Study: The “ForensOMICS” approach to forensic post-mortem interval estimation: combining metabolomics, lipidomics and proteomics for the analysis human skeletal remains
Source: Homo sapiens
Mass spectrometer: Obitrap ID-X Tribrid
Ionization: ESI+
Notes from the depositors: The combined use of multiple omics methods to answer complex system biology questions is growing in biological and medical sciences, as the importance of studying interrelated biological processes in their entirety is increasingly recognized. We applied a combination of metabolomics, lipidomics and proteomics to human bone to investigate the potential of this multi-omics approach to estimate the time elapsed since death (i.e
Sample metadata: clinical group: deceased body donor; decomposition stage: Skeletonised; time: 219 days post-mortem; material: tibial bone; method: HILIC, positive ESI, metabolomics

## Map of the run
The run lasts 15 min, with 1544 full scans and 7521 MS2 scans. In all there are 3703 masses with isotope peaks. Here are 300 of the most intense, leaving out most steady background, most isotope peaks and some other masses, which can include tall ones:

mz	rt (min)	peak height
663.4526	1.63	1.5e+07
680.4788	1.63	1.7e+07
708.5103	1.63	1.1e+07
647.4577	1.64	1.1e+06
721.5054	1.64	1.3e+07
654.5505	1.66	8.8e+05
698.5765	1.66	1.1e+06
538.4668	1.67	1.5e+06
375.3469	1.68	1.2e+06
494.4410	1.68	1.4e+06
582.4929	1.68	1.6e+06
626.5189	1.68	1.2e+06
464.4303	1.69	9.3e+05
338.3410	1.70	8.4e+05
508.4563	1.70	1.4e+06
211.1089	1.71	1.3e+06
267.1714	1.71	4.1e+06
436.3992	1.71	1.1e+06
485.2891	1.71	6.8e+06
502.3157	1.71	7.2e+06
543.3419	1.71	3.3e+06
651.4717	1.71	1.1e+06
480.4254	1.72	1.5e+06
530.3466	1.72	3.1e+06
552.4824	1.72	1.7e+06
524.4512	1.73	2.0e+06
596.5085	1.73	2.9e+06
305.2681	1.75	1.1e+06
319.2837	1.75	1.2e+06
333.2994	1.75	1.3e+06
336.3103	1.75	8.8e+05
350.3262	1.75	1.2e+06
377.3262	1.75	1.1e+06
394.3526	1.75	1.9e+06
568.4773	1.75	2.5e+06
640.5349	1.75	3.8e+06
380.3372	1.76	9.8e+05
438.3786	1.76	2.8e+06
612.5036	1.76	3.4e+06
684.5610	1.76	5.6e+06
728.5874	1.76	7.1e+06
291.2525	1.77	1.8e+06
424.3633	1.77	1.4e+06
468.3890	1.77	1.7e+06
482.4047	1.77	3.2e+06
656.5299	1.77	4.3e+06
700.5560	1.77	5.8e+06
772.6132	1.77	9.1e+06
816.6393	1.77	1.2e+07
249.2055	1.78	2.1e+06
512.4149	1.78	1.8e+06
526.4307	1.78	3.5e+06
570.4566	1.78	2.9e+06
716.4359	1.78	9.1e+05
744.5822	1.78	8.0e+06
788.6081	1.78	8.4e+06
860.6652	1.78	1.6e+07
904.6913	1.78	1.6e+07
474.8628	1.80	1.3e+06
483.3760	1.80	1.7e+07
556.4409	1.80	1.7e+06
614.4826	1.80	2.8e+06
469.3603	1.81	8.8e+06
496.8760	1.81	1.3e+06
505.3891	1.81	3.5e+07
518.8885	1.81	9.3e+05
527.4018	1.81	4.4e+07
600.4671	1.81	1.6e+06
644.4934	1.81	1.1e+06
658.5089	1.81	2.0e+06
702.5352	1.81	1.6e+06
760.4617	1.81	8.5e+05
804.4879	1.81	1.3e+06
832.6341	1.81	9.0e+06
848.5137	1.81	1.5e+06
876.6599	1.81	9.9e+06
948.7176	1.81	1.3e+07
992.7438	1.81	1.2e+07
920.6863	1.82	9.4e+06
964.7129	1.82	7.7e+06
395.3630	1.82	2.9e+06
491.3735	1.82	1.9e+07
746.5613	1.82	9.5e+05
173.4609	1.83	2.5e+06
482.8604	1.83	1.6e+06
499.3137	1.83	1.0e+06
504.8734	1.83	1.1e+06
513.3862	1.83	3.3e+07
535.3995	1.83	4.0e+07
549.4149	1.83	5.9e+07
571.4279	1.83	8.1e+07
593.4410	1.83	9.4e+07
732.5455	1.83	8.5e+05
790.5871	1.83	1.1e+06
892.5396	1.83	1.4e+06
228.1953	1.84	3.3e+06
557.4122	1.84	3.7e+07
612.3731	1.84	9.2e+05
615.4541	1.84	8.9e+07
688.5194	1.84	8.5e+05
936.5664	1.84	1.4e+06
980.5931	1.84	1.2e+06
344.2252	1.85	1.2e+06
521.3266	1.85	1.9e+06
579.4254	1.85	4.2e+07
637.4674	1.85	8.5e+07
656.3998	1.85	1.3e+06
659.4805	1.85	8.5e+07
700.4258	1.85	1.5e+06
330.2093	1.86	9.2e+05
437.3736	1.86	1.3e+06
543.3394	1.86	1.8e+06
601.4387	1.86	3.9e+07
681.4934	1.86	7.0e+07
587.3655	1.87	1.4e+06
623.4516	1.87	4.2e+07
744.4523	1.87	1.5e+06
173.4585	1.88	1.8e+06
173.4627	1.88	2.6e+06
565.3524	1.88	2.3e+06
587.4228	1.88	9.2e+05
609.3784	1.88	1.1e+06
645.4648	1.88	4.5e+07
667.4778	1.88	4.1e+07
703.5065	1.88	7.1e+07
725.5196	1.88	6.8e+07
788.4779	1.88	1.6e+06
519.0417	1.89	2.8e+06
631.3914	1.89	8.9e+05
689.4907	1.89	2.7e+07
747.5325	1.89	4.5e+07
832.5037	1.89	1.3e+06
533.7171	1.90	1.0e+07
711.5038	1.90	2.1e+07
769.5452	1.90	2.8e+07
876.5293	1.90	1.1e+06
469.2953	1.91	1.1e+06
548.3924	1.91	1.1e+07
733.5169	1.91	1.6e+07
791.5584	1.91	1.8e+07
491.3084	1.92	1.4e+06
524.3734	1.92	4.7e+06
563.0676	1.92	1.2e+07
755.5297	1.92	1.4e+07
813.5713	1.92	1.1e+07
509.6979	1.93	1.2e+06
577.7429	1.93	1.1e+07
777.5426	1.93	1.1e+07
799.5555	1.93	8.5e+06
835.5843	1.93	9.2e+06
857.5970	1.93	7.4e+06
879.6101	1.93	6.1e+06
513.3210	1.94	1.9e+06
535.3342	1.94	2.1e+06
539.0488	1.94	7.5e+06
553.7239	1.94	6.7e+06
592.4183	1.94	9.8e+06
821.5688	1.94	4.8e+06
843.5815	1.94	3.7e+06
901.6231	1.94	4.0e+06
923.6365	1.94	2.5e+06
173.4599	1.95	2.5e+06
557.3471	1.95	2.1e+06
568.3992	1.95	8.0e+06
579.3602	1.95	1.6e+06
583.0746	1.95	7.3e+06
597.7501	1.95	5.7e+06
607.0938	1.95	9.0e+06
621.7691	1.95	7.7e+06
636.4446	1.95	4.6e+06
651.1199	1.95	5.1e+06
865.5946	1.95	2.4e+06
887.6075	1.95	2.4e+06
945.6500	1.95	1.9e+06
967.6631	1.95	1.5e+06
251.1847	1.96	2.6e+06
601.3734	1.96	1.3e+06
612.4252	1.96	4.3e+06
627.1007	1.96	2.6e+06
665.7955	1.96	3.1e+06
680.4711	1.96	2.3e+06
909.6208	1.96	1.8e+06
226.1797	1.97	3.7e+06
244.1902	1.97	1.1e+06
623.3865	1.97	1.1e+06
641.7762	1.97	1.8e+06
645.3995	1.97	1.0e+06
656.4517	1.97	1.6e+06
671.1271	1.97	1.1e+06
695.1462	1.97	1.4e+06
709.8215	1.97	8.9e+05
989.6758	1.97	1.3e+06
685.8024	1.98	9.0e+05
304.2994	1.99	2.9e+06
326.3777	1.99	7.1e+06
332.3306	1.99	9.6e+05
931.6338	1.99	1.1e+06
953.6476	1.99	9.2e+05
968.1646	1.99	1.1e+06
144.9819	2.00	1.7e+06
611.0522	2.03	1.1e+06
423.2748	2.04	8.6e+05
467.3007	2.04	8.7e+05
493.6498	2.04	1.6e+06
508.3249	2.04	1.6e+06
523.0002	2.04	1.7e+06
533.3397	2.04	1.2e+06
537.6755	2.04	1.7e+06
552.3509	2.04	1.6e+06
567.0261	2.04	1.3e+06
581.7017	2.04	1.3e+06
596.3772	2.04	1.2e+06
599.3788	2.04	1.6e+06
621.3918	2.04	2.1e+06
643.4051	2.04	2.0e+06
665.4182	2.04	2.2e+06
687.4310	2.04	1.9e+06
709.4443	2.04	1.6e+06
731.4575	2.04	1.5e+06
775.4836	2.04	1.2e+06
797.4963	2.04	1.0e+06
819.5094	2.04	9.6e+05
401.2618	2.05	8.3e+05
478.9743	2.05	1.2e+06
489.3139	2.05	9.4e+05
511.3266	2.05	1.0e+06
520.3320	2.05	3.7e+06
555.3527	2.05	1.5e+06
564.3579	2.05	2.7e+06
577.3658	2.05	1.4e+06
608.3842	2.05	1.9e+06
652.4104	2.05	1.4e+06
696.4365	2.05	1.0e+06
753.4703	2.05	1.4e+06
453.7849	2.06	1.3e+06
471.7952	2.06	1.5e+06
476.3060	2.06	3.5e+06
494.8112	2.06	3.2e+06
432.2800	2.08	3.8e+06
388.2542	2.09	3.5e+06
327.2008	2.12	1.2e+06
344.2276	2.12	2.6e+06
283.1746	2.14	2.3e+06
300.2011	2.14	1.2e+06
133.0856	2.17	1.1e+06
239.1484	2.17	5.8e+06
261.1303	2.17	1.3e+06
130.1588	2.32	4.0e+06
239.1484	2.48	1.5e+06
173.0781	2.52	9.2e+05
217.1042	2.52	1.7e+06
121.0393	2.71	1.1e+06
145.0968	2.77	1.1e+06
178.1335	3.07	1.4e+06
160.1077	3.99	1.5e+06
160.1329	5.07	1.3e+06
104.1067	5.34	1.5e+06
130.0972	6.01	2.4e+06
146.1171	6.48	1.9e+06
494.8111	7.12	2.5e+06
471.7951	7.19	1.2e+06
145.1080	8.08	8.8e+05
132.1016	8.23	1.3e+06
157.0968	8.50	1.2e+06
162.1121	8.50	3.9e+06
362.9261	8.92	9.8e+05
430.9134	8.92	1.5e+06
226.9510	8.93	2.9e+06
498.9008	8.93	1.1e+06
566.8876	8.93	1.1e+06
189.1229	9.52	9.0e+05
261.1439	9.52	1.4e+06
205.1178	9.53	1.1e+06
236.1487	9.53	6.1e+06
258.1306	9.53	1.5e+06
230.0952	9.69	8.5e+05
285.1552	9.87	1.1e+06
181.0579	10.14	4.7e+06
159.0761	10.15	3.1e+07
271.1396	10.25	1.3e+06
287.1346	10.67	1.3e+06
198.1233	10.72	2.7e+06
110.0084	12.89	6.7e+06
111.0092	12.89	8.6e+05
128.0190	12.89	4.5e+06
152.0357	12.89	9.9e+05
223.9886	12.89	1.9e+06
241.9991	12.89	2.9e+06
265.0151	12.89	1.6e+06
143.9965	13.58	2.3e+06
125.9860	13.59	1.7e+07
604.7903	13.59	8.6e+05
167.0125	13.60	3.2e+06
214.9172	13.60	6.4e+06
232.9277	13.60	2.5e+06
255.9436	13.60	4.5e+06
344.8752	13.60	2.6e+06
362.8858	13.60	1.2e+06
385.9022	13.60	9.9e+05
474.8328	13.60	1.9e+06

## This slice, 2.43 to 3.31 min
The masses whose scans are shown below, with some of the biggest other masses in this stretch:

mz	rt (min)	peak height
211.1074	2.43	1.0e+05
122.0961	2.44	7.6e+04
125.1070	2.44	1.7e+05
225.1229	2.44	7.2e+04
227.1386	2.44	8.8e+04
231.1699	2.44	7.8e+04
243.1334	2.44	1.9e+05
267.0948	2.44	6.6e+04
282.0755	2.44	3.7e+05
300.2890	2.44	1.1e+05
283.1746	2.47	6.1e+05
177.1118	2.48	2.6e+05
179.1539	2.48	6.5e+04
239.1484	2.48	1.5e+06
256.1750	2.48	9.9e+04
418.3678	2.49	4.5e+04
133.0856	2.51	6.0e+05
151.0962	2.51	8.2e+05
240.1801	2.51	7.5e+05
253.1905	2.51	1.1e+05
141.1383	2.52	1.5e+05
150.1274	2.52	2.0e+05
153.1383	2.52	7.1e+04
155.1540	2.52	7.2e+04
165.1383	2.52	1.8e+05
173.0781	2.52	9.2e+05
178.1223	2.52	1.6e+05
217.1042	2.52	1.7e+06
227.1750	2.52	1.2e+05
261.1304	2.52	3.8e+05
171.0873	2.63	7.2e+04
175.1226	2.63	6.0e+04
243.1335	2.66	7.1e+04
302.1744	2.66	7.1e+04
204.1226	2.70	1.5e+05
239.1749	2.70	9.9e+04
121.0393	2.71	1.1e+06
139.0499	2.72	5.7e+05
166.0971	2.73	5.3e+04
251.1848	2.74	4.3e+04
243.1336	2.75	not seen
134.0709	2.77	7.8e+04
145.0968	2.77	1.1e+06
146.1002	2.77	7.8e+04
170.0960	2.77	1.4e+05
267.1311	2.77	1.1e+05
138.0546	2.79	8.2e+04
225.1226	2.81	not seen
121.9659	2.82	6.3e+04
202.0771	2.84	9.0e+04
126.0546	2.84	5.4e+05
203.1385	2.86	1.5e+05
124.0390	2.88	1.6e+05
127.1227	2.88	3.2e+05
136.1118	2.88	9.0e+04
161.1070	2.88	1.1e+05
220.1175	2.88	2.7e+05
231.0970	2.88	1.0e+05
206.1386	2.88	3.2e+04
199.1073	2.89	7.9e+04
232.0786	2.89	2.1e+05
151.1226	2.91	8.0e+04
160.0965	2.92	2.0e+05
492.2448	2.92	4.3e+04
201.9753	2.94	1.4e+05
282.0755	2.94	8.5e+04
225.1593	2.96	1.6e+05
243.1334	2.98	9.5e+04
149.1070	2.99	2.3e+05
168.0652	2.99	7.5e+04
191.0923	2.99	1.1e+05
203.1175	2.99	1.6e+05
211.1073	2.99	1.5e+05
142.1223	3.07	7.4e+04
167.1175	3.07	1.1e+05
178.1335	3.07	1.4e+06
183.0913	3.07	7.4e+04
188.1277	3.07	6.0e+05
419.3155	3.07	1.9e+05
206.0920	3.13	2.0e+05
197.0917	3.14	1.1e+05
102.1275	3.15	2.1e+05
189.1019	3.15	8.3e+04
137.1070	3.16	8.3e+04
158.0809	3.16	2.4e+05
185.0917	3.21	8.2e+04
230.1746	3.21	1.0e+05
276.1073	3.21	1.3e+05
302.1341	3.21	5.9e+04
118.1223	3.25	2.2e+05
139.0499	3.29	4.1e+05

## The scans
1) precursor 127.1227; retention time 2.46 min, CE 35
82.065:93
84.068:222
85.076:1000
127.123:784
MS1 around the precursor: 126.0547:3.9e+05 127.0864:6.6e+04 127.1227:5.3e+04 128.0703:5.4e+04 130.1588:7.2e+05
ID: Likely formula C7H14N2 ([M+H]+, ion C7H15N2+).
Fragment ions: 82.065 C5H8N+ (C2H7N lost); 85.076 C4H9N2+ (C3H6 lost); 127.123 C7H15N2+ (precursor)
Chance of each structure for C7H14N2 [M+H]+: N,N'-Diisopropylcarbodiimide, CC(C)N=C=NC(C)C 21%; not listed 79%

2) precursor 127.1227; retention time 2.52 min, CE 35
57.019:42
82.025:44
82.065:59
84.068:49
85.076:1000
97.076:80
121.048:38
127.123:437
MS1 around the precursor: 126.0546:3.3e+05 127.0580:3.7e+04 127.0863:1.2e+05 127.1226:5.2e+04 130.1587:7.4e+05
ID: Likely formula C7H14N2 ([M+H]+, ion C7H15N2+).
Fragment ions: 82.065 C5H8N+ (C2H7N lost); 85.076 C4H9N2+ (C3H6 lost); 97.076 C5H9N2+ (C2H6 lost); 127.123 C7H15N2+ (precursor)
Chance of each structure for C7H14N2 [M+H]+: N,N'-Diisopropylcarbodiimide, CC(C)N=C=NC(C)C 21%; not listed 79%

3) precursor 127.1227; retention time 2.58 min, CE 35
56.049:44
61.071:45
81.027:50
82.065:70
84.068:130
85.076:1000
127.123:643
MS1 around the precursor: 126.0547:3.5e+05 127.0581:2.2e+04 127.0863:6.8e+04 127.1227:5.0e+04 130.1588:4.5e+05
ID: Likely formula C7H14N2 ([M+H]+, ion C7H15N2+).
Fragment ions: 56.049 C3H6N+ (C4H9N lost); 82.065 C5H8N+ (C2H7N lost); 85.076 C4H9N2+ (C3H6 lost); 127.123 C7H15N2+ (precursor)
Chance of each structure for C7H14N2 [M+H]+: N,N'-Diisopropylcarbodiimide, CC(C)N=C=NC(C)C 21%; not listed 79%

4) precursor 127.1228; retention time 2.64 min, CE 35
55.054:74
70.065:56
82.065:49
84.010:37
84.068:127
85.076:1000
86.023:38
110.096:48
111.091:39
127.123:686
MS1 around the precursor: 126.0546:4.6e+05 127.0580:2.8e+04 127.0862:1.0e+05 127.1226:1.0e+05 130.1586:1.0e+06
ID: Likely formula C7H14N2 ([M+H]+, ion C7H15N2+).
Fragment ions: 55.054 C4H7+ (C3H8N2 lost); 70.065 C4H8N+ (C3H7N lost); 82.065 C5H8N+ (C2H7N lost); 85.076 C4H9N2+ (C3H6 lost); 110.096 C7H12N+ (NH3 lost); 127.123 C7H15N2+ (precursor)
Chance of each structure for C7H14N2 [M+H]+: 2-butyl-4,5-dihydro-1H-imidazole, CCCCC1=NCCN1 52%; 4-butyl-2,3-dihydro-1H-imidazole, CCCCC1=CNCN1 5%; not listed 43%

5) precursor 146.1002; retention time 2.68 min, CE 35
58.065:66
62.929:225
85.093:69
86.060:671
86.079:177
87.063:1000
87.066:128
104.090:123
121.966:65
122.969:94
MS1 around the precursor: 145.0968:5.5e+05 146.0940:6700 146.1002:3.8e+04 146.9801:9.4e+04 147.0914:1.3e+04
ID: Losses from the precursor: C2H2O to 104.090, C2H4O2 to 86.079.

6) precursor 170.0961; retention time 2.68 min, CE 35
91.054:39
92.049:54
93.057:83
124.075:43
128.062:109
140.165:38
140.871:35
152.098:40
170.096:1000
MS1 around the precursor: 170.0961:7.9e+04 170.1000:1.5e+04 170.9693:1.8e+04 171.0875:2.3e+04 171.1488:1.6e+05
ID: Ion formula C12H12N+; adduct and structure open.
Fragment ions: 91.054 C7H7+ (C5H5N lost); 92.049 C6H6N+ (C6H6 lost); 93.057 C6H7N+•; 128.062 C10H8+•; 170.096 C12H12N+ (precursor)

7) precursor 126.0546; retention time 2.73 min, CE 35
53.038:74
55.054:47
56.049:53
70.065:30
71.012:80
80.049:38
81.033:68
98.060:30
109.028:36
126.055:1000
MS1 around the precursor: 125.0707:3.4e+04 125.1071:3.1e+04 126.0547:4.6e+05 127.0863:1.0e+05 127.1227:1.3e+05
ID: Ion formula C6H8NO2+; adduct and structure open.
Fragment ions: 53.038 C4H5+ (C2H3NO2 lost); 55.054 C4H7+ (C2HNO2 lost); 56.049 C3H6N+ (C3H2O2 lost); 70.065 C4H8N+ (C2O2 lost); 71.012 C3H3O2+ (C3H5N lost); 80.049 C5H6N+ (CH2O2 lost); 81.033 C5H5O+ (CH3NO lost); 98.060 C5H8NO+ (CO lost); 109.028 C6H5O2+ (NH3 lost); 126.055 C6H8NO2+ (precursor)

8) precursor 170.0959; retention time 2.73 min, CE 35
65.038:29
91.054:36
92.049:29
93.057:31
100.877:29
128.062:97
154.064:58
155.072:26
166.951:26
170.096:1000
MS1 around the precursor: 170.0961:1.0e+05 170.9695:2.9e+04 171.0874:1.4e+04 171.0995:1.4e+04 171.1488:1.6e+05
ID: Ion formula C12H12N+; adduct and structure open. Class: Pyridines and derivatives.
Fragment ions: 65.038 C5H5+ (C7H7N lost); 91.054 C7H7+ (C5H5N lost); 92.049 C6H6N+ (C6H6 lost); 93.057 C6H7N+•; 128.062 C10H8+•; 154.064 C11H8N+ (CH4 lost); 155.072 C11H9N+•; 170.096 C12H12N+ (precursor)

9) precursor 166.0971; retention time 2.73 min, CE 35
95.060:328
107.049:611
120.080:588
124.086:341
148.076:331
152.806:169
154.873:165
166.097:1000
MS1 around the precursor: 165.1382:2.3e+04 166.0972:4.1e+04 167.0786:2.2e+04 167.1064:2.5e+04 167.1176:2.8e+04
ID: Ion formula C8H12N3O+; adduct and structure open.
Fragment ions: 95.060 C5H7N2+ (C3H5NO lost); 107.049 C7H7O+ (CH5N3 lost); 124.086 C6H10N3+ (C2H2O lost); 166.097 C8H12N3O+ (precursor)

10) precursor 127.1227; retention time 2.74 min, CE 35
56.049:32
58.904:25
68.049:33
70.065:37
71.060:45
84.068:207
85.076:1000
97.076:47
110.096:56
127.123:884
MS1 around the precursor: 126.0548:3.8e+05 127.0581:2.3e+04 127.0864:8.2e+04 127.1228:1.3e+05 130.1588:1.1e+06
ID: [M+H]+ of C7H14N2; best candidate, uncertain: 2-butyl-4,5-dihydro-1H-imidazole, CCCCC1=NCCN1.
Fragment ions: 71.060 C3H7N2+ (C4H8 lost); 85.076 C4H9N2+ (C3H6 lost); 97.076 C5H9N2+ (C2H6 lost); 110.096 C7H12N+ (NH3 lost); 127.123 C7H15N2+ (precursor)
Chance of each structure for C7H14N2 [M+H]+: 2-butyl-4,5-dihydro-1H-imidazole, CCCCC1=NCCN1 52%; 4-butyl-2,3-dihydro-1H-imidazole, CCCCC1=CNCN1 5%; not listed 43%

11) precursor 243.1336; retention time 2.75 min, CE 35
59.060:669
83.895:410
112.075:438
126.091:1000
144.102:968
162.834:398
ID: Ion formula C11H19N2O4+; adduct and structure open.
Fragment ions: 59.060 C2H7N2+ (C9H12O4 lost); 112.075 C6H10NO+ (C5H9NO3 lost); 126.091 C7H12NO+ (C4H7NO3 lost); 144.102 C7H14NO2+ (C4H5NO2 lost)

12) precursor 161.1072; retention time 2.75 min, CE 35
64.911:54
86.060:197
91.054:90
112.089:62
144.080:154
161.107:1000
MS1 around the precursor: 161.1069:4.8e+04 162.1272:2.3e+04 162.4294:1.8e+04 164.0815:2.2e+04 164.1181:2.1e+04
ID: Likely formula C10H12N2 ([M+H]+, ion C10H13N2+).

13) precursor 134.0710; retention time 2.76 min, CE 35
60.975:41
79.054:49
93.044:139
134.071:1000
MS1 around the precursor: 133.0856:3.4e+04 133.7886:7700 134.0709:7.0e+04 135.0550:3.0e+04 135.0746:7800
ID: Ion formula C7H8N3+; adduct and structure open.
Fragment ions: 79.054 C6H7+ (CHN3 lost); 93.044 C5H5N2+ (C2H3N lost); 134.071 C7H8N3+ (precursor)

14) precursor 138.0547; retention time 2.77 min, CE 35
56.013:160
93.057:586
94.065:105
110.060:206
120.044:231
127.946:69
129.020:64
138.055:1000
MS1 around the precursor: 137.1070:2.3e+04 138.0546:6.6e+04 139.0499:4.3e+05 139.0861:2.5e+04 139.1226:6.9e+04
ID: Ion formula C7H8NO2+; adduct and structure open.
Fragment ions: 56.013 C2H2NO+ (C5H6O lost); 93.057 C6H7N+•; 94.065 C6H8N+ (CO2 lost); 110.060 C6H8NO+ (CO lost); 120.044 C7H6NO+ (H2O lost); 138.055 C7H8NO2+ (precursor)

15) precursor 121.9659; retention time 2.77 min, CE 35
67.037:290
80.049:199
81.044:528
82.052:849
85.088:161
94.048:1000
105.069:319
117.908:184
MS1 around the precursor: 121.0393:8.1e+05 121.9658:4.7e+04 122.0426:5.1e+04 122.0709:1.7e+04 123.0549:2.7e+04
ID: Not annotated. The spectrum may be mixed.

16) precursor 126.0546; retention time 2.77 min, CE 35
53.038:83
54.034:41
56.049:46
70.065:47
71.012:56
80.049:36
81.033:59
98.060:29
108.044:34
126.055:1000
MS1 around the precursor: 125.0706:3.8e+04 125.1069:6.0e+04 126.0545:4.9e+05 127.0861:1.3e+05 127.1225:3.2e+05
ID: Ion formula C6H8NO2+; adduct and structure open.
Fragment ions: 53.038 C4H5+ (C2H3NO2 lost); 54.034 C3H4N+ (C3H4O2 lost); 56.049 C3H6N+ (C3H2O2 lost); 70.065 C4H8N+ (C2O2 lost); 71.012 C3H3O2+ (C3H5N lost); 80.049 C5H6N+ (CH2O2 lost); 81.033 C5H5O+ (CH3NO lost); 98.060 C5H8NO+ (CO lost); 108.044 C6H6NO+ (H2O lost); 126.055 C6H8NO2+ (precursor)

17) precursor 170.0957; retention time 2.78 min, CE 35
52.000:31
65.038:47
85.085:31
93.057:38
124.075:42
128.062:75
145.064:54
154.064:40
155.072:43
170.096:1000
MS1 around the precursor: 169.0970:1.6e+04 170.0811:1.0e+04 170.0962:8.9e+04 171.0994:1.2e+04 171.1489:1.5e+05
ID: Ion formula C12H12N+; adduct and structure open.
Fragment ions: 65.038 C5H5+ (C7H7N lost); 93.057 C6H7N+•; 128.062 C10H8+•; 154.064 C11H8N+ (CH4 lost); 155.072 C11H9N+•; 170.096 C12H12N+ (precursor)

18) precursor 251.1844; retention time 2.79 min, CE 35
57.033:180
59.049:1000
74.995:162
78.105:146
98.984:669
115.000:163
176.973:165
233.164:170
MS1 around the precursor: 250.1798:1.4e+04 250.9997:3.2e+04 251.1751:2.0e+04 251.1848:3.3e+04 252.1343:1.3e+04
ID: Not annotated. The spectrum may be mixed.

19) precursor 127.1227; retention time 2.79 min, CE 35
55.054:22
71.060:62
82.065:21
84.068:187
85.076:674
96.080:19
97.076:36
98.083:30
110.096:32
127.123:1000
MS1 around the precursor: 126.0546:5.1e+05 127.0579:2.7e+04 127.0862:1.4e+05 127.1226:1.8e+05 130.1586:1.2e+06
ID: [M+H]+ of C7H14N2; best candidate, uncertain: 2-butyl-4,5-dihydro-1H-imidazole, CCCCC1=NCCN1.
Fragment ions: 71.060 C3H7N2+ (C4H8 lost); 85.076 C4H9N2+ (C3H6 lost); 97.076 C5H9N2+ (C2H6 lost); 110.096 C7H12N+ (NH3 lost); 127.123 C7H15N2+ (precursor)
Chance of each structure for C7H14N2 [M+H]+: 2-butyl-4,5-dihydro-1H-imidazole, CCCCC1=NCCN1 51%; 4-butyl-2,3-dihydro-1H-imidazole, CCCCC1=CNCN1 5%; not listed 44%

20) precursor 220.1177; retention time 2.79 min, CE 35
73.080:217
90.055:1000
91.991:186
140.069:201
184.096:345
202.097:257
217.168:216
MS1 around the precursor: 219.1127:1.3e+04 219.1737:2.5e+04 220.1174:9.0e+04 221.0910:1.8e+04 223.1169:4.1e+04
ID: [M+H]+ of C9H17NO5; best candidate, uncertain: pantothenic acid, CC(C)(CO)C(O)C(=O)NCCC(=O)O.
Fragment ions: 90.055 C3H8NO2+ (C6H10O3 lost); 184.096 C9H14NO3+ (2 H2O lost)
Chance of each structure for C9H17NO5 [M+H]+: pantothenic acid, CC(C)(CO)C(O)C(=O)NCCC(=O)O 61%; COC(=O)CNC(=O)C(O)C(C)(C)CO 4%; not listed 35%

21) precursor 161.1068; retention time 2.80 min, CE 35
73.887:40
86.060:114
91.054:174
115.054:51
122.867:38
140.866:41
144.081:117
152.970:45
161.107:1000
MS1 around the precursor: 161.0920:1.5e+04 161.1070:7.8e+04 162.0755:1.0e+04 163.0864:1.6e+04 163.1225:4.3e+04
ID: Likely formula C10H12N2 ([M+H]+, ion C10H13N2+).
Fragment ions: 91.054 C7H7+ (C3H6N2 lost); 115.054 C9H7+ (CH6N2 lost); 144.081 C10H10N+ (NH3 lost); 161.107 C10H13N2+ (precursor)
Chance of each structure for C10H12N2 [M+H]+: tolazoline, c1ccc(CC2=NCCN2)cc1 37%; 2-(1H-indol-2-yl)ethanamine, NCCc1cc2ccccc2[nH]1 3%; not listed 60%

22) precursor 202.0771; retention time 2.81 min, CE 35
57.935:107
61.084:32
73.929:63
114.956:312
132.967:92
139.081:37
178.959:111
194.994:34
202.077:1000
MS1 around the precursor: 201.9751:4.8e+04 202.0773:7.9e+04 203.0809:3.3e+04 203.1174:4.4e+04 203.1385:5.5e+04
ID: Likely inorganic or metal-containing ion.

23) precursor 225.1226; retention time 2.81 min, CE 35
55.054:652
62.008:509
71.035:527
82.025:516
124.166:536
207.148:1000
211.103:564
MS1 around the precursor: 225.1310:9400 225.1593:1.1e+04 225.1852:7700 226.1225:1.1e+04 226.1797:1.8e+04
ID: Best ion formula, uncertain: C11H17N2O3+. This scan alone may not settle the call.

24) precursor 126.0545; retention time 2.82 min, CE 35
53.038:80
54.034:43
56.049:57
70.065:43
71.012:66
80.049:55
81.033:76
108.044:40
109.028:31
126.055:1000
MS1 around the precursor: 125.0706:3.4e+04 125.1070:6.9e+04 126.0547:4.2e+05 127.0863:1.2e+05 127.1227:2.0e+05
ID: Likely formula C6H7NO2 ([M+H]+, ion C6H8NO2+).
Fragment ions: 53.038 C4H5+ (C2H3NO2 lost); 54.034 C3H4N+ (C3H4O2 lost); 56.049 C3H6N+ (C3H2O2 lost); 70.065 C4H8N+ (C2O2 lost); 71.012 C3H3O2+ (C3H5N lost); 80.049 C5H6N+ (CH2O2 lost); 81.033 C5H5O+ (CH3NO lost); 108.044 C6H6NO+ (H2O lost); 109.028 C6H5O2+ (NH3 lost); 126.055 C6H8NO2+ (precursor)
Chance of each structure for C6H7NO2 [M+H]+: 2-methyl-4H-1,4-oxazepin-5-one, CC1=CNC(=O)C=CO1 6%; Cc1occc(=O)c1N (in silico) 4%; Cc1c(N)occc1=O (in silico) 3%; not listed 87%

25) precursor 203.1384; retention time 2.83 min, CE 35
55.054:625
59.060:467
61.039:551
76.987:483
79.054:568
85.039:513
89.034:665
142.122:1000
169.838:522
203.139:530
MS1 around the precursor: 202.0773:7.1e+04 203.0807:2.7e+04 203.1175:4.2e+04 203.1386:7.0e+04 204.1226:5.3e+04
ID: Best ion formula, uncertain: C9H19N2O3+. The spectrum may be mixed.
Fragment ions: 55.054 C4H7+ (C5H12N2O3 lost); 59.060 C2H7N2+ (C7H12O3 lost); 79.054 C6H7+; 85.039 C3H5N2O+ (C6H14O2 lost); 89.034 C2H5N2O2+ (C7H14O lost); 142.122 C8H16NO+ (CH3NO2 lost); 203.139 C9H19N2O3+ (precursor)

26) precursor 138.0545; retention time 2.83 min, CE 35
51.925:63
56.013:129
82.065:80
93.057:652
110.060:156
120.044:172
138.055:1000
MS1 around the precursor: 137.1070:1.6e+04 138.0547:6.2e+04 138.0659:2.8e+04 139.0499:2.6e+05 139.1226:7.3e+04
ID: Ion formula C7H8NO2+; adduct and structure open.
Fragment ions: 56.013 C2H2NO+ (C5H6O lost); 82.065 C5H8N+ (C2O2 lost); 93.057 C6H7N+•; 110.060 C6H8NO+ (CO lost); 120.044 C7H6NO+ (H2O lost); 138.055 C7H8NO2+ (precursor)

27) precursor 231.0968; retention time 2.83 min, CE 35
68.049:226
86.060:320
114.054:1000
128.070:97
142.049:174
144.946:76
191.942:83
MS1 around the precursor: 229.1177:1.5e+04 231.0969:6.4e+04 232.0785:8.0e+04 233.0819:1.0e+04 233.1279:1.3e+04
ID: Likely formula C9H14N2O5 ([M+H]+, ion C9H15N2O5+).
Fragment ions: 68.049 C4H6N+ (C5H9NO5 lost); 86.060 C4H8NO+ (C5H7NO4 lost); 114.054 C5H8NO2+ (C4H7NO3 lost); 128.070 C6H10NO2+ (C3H5NO3 lost); 142.049 C6H8NO3+ (C3H7NO2 lost)
Chance of each structure for C9H14N2O5 [M+H]+: COC(=O)CNC(=O)C1CC(O)CN1C=O (in silico) 15%; CC(NC(=O)C1CC(O)CN1C=O)C(=O)O (in silico) 3%; not listed 82%

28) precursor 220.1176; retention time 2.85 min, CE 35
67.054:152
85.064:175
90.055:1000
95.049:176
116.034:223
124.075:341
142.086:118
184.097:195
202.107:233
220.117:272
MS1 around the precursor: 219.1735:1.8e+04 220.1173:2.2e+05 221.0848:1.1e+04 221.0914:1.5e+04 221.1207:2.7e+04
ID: C9H17NO5, seen as [M+H]+. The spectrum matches pantothenic acid, CC(C)(CO)C(O)C(=O)NCCC(=O)O (MSI level 2). No standard was run, so an isomer is possible.
Fragment ions: 67.054 C5H7+ (C4H11NO5 lost); 85.064 C5H9O+ (C4H9NO4 lost); 90.055 C3H8NO2+ (C6H10O3 lost); 95.049 C6H7O+; 116.034 C4H6NO3+ (piece *C(=O)NCCC(=O)O); 124.075 C7H10NO+; 142.086 C7H12NO2+ (C2H6O3 lost); 184.097 C9H14NO3+ (2 H2O lost); 202.107 C9H16NO4+ (H2O lost); 220.117 C9H18NO5+ (precursor)

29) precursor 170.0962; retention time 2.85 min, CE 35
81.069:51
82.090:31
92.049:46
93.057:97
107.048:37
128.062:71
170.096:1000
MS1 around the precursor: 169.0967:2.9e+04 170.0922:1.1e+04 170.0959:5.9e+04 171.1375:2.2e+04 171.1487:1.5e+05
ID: Ion formula C12H12N+; adduct and structure open. Class: Benzene and substituted derivatives.
Fragment ions: 81.069 C6H9+ (C6H3N lost); 92.049 C6H6N+ (C6H6 lost); 93.057 C6H7N+•; 128.062 C10H8+•; 170.096 C12H12N+ (precursor)

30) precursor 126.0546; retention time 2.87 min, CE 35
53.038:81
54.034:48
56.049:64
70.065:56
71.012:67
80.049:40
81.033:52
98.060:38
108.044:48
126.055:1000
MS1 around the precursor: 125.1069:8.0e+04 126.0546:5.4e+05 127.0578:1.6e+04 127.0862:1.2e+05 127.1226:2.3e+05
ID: Ion formula C6H8NO2+; adduct and structure open.
Fragment ions: 53.038 C4H5+ (C2H3NO2 lost); 54.034 C3H4N+ (C3H4O2 lost); 56.049 C3H6N+ (C3H2O2 lost); 70.065 C4H8N+ (C2O2 lost); 71.012 C3H3O2+ (C3H5N lost); 80.049 C5H6N+ (CH2O2 lost); 81.033 C5H5O+ (CH3NO lost); 98.060 C5H8NO+ (CO lost); 108.044 C6H6NO+ (H2O lost); 126.055 C6H8NO2+ (precursor)

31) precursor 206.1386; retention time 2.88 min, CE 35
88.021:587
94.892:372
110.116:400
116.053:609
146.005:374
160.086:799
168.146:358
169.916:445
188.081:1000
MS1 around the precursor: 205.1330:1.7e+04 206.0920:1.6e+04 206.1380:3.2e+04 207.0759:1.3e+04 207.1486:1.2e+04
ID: Best ion formula, uncertain: C9H20NO4+. This scan alone may not settle the call. Much of the strong signal is not assigned to this ion.

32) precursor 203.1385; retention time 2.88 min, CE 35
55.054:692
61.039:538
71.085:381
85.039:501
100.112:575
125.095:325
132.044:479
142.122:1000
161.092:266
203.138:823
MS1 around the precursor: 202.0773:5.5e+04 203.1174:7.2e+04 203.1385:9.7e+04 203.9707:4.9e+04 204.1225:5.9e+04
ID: Likely formula C9H18N2O3 ([M+H]+, ion C9H19N2O3+).
Fragment ions: 55.054 C4H7+ (C5H12N2O3 lost); 71.085 C5H11+ (C4H8N2O3 lost); 85.039 C3H5N2O+ (C6H14O2 lost); 100.112 C6H14N+ (C3H5NO3 lost); 125.095 C8H13O+ (CH6N2O2 lost); 142.122 C8H16NO+ (CH3NO2 lost); 161.092 C6H13N2O3+ (C3H6 lost); 203.138 C9H19N2O3+ (precursor)

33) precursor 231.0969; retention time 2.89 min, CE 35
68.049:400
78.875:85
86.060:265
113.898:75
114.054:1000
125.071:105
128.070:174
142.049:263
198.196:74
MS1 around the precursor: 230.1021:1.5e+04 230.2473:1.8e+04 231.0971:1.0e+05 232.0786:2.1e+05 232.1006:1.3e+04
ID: Likely formula C9H14N2O5 ([M+H]+, ion C9H15N2O5+).
Fragment ions: 68.049 C4H6N+ (C5H9NO5 lost); 86.060 C4H8NO+ (C5H7NO4 lost); 114.054 C5H8NO2+ (C4H7NO3 lost); 125.071 C6H9N2O+ (C3H6O4 lost); 128.070 C6H10NO2+ (C3H5NO3 lost); 142.049 C6H8NO3+ (C3H7NO2 lost)
Chance of each structure for C9H14N2O5 [M+H]+: COC(=O)CNC(=O)C1CC(O)CN1C=O (in silico) 15%; CC(NC(=O)C1CC(O)CN1C=O)C(=O)O (in silico) 3%; not listed 82%

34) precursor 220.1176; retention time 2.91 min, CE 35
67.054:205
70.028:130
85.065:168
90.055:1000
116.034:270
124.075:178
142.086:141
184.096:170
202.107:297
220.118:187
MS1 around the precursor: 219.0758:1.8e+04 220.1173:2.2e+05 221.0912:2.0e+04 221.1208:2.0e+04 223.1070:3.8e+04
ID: Neutral formula C9H17NO5 ([M+H]+); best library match pantothenic acid, SMILES CC(C)(CO)C(O)C(=O)NCCC(=O)O.
Fragment ions: 67.054 C5H7+ (C4H11NO5 lost); 70.028 C3H4NO+ (C6H14O4 lost); 85.065 C5H9O+ (C4H9NO4 lost); 90.055 C3H8NO2+ (C6H10O3 lost); 116.034 C4H6NO3+ (piece *C(=O)NCCC(=O)O); 124.075 C7H10NO+; 142.086 C7H12NO2+ (C2H6O3 lost); 184.096 C9H14NO3+ (2 H2O lost); 202.107 C9H16NO4+ (H2O lost); 220.118 C9H18NO5+ (precursor)

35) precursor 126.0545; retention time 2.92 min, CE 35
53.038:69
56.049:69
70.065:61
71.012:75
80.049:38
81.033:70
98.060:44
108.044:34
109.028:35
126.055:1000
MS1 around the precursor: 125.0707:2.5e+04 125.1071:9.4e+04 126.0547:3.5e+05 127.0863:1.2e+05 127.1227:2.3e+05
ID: Ion formula C6H8NO2+; adduct and structure open.
Fragment ions: 53.038 C4H5+ (C2H3NO2 lost); 56.049 C3H6N+ (C3H2O2 lost); 70.065 C4H8N+ (C2O2 lost); 71.012 C3H3O2+ (C3H5N lost); 80.049 C5H6N+ (CH2O2 lost); 81.033 C5H5O+ (CH3NO lost); 98.060 C5H8NO+ (CO lost); 108.044 C6H6NO+ (H2O lost); 109.028 C6H5O2+ (NH3 lost); 126.055 C6H8NO2+ (precursor)

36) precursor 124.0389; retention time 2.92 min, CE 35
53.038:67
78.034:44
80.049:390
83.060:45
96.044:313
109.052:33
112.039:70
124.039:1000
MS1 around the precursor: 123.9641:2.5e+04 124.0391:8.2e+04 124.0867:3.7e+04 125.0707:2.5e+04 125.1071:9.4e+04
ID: Ion formula C6H6NO2+; adduct and structure open.
Fragment ions: 53.038 C4H5+ (C2HNO2 lost); 78.034 C5H4N+ (CH2O2 lost); 80.049 C5H6N+ (CO2 lost); 96.044 C5H6NO+ (CO lost); 124.039 C6H6NO2+ (precursor)

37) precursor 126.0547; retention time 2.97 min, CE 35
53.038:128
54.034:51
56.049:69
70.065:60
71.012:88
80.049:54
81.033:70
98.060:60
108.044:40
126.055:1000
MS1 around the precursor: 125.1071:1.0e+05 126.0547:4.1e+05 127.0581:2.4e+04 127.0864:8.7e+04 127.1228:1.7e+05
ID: Ion formula C6H8NO2+; adduct and structure open.
Fragment ions: 53.038 C4H5+ (C2H3NO2 lost); 54.034 C3H4N+ (C3H4O2 lost); 56.049 C3H6N+ (C3H2O2 lost); 70.065 C4H8N+ (C2O2 lost); 71.012 C3H3O2+ (C3H5N lost); 80.049 C5H6N+ (CH2O2 lost); 81.033 C5H5O+ (CH3NO lost); 98.060 C5H8NO+ (CO lost); 108.044 C6H6NO+ (H2O lost); 126.055 C6H8NO2+ (precursor)

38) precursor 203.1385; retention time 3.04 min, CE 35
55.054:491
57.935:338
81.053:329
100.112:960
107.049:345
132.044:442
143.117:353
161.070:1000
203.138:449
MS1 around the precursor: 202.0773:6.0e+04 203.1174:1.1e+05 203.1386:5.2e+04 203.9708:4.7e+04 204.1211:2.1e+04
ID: Likely formula C9H18N2O3 ([M+H]+, ion C9H19N2O3+). This scan alone may not settle the call. The spectrum may be mixed.
Fragment ions: 55.054 C4H7+ (C5H12N2O3 lost); 100.112 C6H14N+ (C3H5NO3 lost); 107.049 C7H7O+; 143.117 C7H15N2O+ (C2H4O2 lost); 203.138 C9H19N2O3+ (precursor)

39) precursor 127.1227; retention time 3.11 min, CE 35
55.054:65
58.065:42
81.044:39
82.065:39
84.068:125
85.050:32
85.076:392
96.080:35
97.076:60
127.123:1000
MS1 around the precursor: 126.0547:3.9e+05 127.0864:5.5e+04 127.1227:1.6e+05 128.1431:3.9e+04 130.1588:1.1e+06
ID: Likely formula C7H14N2 ([M+H]+, ion C7H15N2+).
Fragment ions: 55.054 C4H7+ (C3H8N2 lost); 58.065 C3H8N+ (C4H7N lost); 82.065 C5H8N+ (C2H7N lost); 85.076 C4H9N2+ (C3H6 lost); 96.080 C6H10N+ (CH5N lost); 97.076 C5H9N2+ (C2H6 lost); 127.123 C7H15N2+ (precursor)
Chance of each structure for C7H14N2 [M+H]+: 2-butyl-4,5-dihydro-1H-imidazole, CCCCC1=NCCN1 52%; 4-butyl-2,3-dihydro-1H-imidazole, CCCCC1=CNCN1 5%; not listed 43%

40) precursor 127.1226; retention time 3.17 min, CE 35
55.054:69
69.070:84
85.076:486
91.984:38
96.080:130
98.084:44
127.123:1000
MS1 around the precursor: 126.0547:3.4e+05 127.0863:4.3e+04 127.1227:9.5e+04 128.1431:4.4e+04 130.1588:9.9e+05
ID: Likely formula C7H14N2 ([M+H]+, ion C7H15N2+).
Fragment ions: 55.054 C4H7+ (C3H8N2 lost); 69.070 C5H9+ (C2H6N2 lost); 85.076 C4H9N2+ (C3H6 lost); 96.080 C6H10N+ (CH5N lost); 127.123 C7H15N2+ (precursor)
Chance of each structure for C7H14N2 [M+H]+: N,N'-Diisopropylcarbodiimide, CC(C)N=C=NC(C)C 31%; not listed 69%

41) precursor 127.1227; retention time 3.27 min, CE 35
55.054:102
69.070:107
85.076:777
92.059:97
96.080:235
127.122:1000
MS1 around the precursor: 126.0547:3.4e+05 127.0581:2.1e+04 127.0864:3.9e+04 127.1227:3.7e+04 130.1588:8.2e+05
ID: Likely formula C7H14N2 ([M+H]+, ion C7H15N2+). The spectrum may be mixed.
Fragment ions: 55.054 C4H7+ (C3H8N2 lost); 69.070 C5H9+ (C2H6N2 lost); 85.076 C4H9N2+ (C3H6 lost); 96.080 C6H10N+ (CH5N lost); 127.122 C7H15N2+ (precursor)
Chance of each structure for C7H14N2 [M+H]+: N,N'-Diisopropylcarbodiimide, CC(C)N=C=NC(C)C 31%; not listed 69%

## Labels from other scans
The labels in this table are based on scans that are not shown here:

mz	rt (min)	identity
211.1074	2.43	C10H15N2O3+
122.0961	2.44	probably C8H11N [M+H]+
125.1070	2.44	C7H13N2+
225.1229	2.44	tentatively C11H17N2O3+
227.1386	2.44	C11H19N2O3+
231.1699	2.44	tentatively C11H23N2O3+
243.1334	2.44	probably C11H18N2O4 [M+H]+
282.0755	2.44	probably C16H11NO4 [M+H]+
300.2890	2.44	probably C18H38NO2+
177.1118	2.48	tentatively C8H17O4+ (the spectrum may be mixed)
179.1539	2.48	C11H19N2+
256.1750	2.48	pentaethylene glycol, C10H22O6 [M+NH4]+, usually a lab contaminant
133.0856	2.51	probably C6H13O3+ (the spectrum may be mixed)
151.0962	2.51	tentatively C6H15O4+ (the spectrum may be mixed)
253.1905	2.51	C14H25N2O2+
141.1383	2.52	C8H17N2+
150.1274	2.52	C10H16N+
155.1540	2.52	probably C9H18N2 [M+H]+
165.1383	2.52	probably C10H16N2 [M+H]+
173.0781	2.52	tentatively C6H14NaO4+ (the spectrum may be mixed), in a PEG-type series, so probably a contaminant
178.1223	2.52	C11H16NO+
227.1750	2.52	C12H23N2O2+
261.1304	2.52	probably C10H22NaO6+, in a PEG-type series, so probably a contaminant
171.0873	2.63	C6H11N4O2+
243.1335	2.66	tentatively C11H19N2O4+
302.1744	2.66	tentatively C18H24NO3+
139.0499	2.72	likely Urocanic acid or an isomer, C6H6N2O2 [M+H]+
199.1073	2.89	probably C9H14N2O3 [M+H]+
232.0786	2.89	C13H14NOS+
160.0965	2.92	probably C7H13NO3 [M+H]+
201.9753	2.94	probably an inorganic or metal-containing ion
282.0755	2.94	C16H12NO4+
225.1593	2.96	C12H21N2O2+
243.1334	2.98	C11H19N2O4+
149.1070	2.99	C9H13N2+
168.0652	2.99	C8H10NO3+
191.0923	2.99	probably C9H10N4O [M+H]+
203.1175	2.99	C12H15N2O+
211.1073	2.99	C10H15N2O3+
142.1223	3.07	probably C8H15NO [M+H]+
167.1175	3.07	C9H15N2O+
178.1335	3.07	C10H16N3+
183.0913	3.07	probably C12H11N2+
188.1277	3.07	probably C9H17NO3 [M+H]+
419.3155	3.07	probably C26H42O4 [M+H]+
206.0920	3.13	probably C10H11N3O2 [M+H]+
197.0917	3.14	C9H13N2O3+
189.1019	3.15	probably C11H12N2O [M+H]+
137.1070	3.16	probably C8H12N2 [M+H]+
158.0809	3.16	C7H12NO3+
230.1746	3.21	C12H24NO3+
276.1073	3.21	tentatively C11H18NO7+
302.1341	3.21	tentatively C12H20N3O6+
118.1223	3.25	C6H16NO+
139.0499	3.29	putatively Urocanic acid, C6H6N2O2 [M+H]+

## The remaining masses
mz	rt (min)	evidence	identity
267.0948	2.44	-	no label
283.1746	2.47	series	probably a PEG-type polymer or detergent, in a series 44.026 Da apart in neutral mass
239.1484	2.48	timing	probably [M+H]+ of the molecule that gives 256.1750 (pentaethylene glycol), usually a lab contaminant
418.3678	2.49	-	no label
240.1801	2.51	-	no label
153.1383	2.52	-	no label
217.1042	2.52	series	probably a PEG-type polymer or detergent, in a series 44.026 Da apart in neutral mass
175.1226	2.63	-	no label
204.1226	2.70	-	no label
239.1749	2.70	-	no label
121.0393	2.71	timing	probably [M+H-H2O]+ of the molecule that gives 139.0499 (likely Urocanic acid or an isomer)
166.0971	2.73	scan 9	C8H12N3O+
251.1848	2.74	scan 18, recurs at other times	no label (perhaps background, or a peak's tail)
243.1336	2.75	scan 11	C11H19N2O4+ (not in the survey scan, so doubtful)
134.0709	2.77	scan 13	C7H8N3+
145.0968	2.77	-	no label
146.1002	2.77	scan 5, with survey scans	probably an isotope peak of 145.0968
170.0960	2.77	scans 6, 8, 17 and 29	C12H12N+
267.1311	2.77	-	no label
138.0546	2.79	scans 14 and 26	C7H8NO2+
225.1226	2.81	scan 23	tentatively C11H17N2O3+ (not in the survey scan, so doubtful)
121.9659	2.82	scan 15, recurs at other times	no label (perhaps background, or a peak's tail)
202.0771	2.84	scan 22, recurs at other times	probably an inorganic or metal-containing ion (perhaps background, or a peak's tail)
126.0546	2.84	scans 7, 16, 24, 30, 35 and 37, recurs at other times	probably C6H7NO2 [M+H]+ (perhaps background, or a peak's tail)
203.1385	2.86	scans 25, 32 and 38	probably C9H18N2O3 [M+H]+
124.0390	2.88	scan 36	C6H6NO2+
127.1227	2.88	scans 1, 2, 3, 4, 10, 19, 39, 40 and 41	tentatively 2-butyl-4,5-dihydro-1H-imidazole, C7H14N2 [M+H]+
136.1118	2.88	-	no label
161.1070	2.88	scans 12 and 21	probably C10H12N2 [M+H]+
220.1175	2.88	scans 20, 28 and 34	putatively pantothenic acid, C9H17NO5 [M+H]+
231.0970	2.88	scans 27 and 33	probably C9H14N2O5 [M+H]+
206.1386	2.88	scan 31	tentatively C9H20NO4+ (the spectrum may be mixed)
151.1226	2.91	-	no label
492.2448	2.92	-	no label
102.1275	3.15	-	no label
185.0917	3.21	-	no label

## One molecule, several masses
- At 2.48 min, 2 masses probably come from one molecule, pentaethylene glycol (C10H22O6), usually a lab contaminant: 256.1750 [M+NH4]+ and 239.1484 [M+H]+.
- At 2.72 min, 2 masses probably come from one molecule, likely Urocanic acid or an isomer (C6H6N2O2): 139.0499 [M+H]+ and 121.0393 [M+H-H2O]+.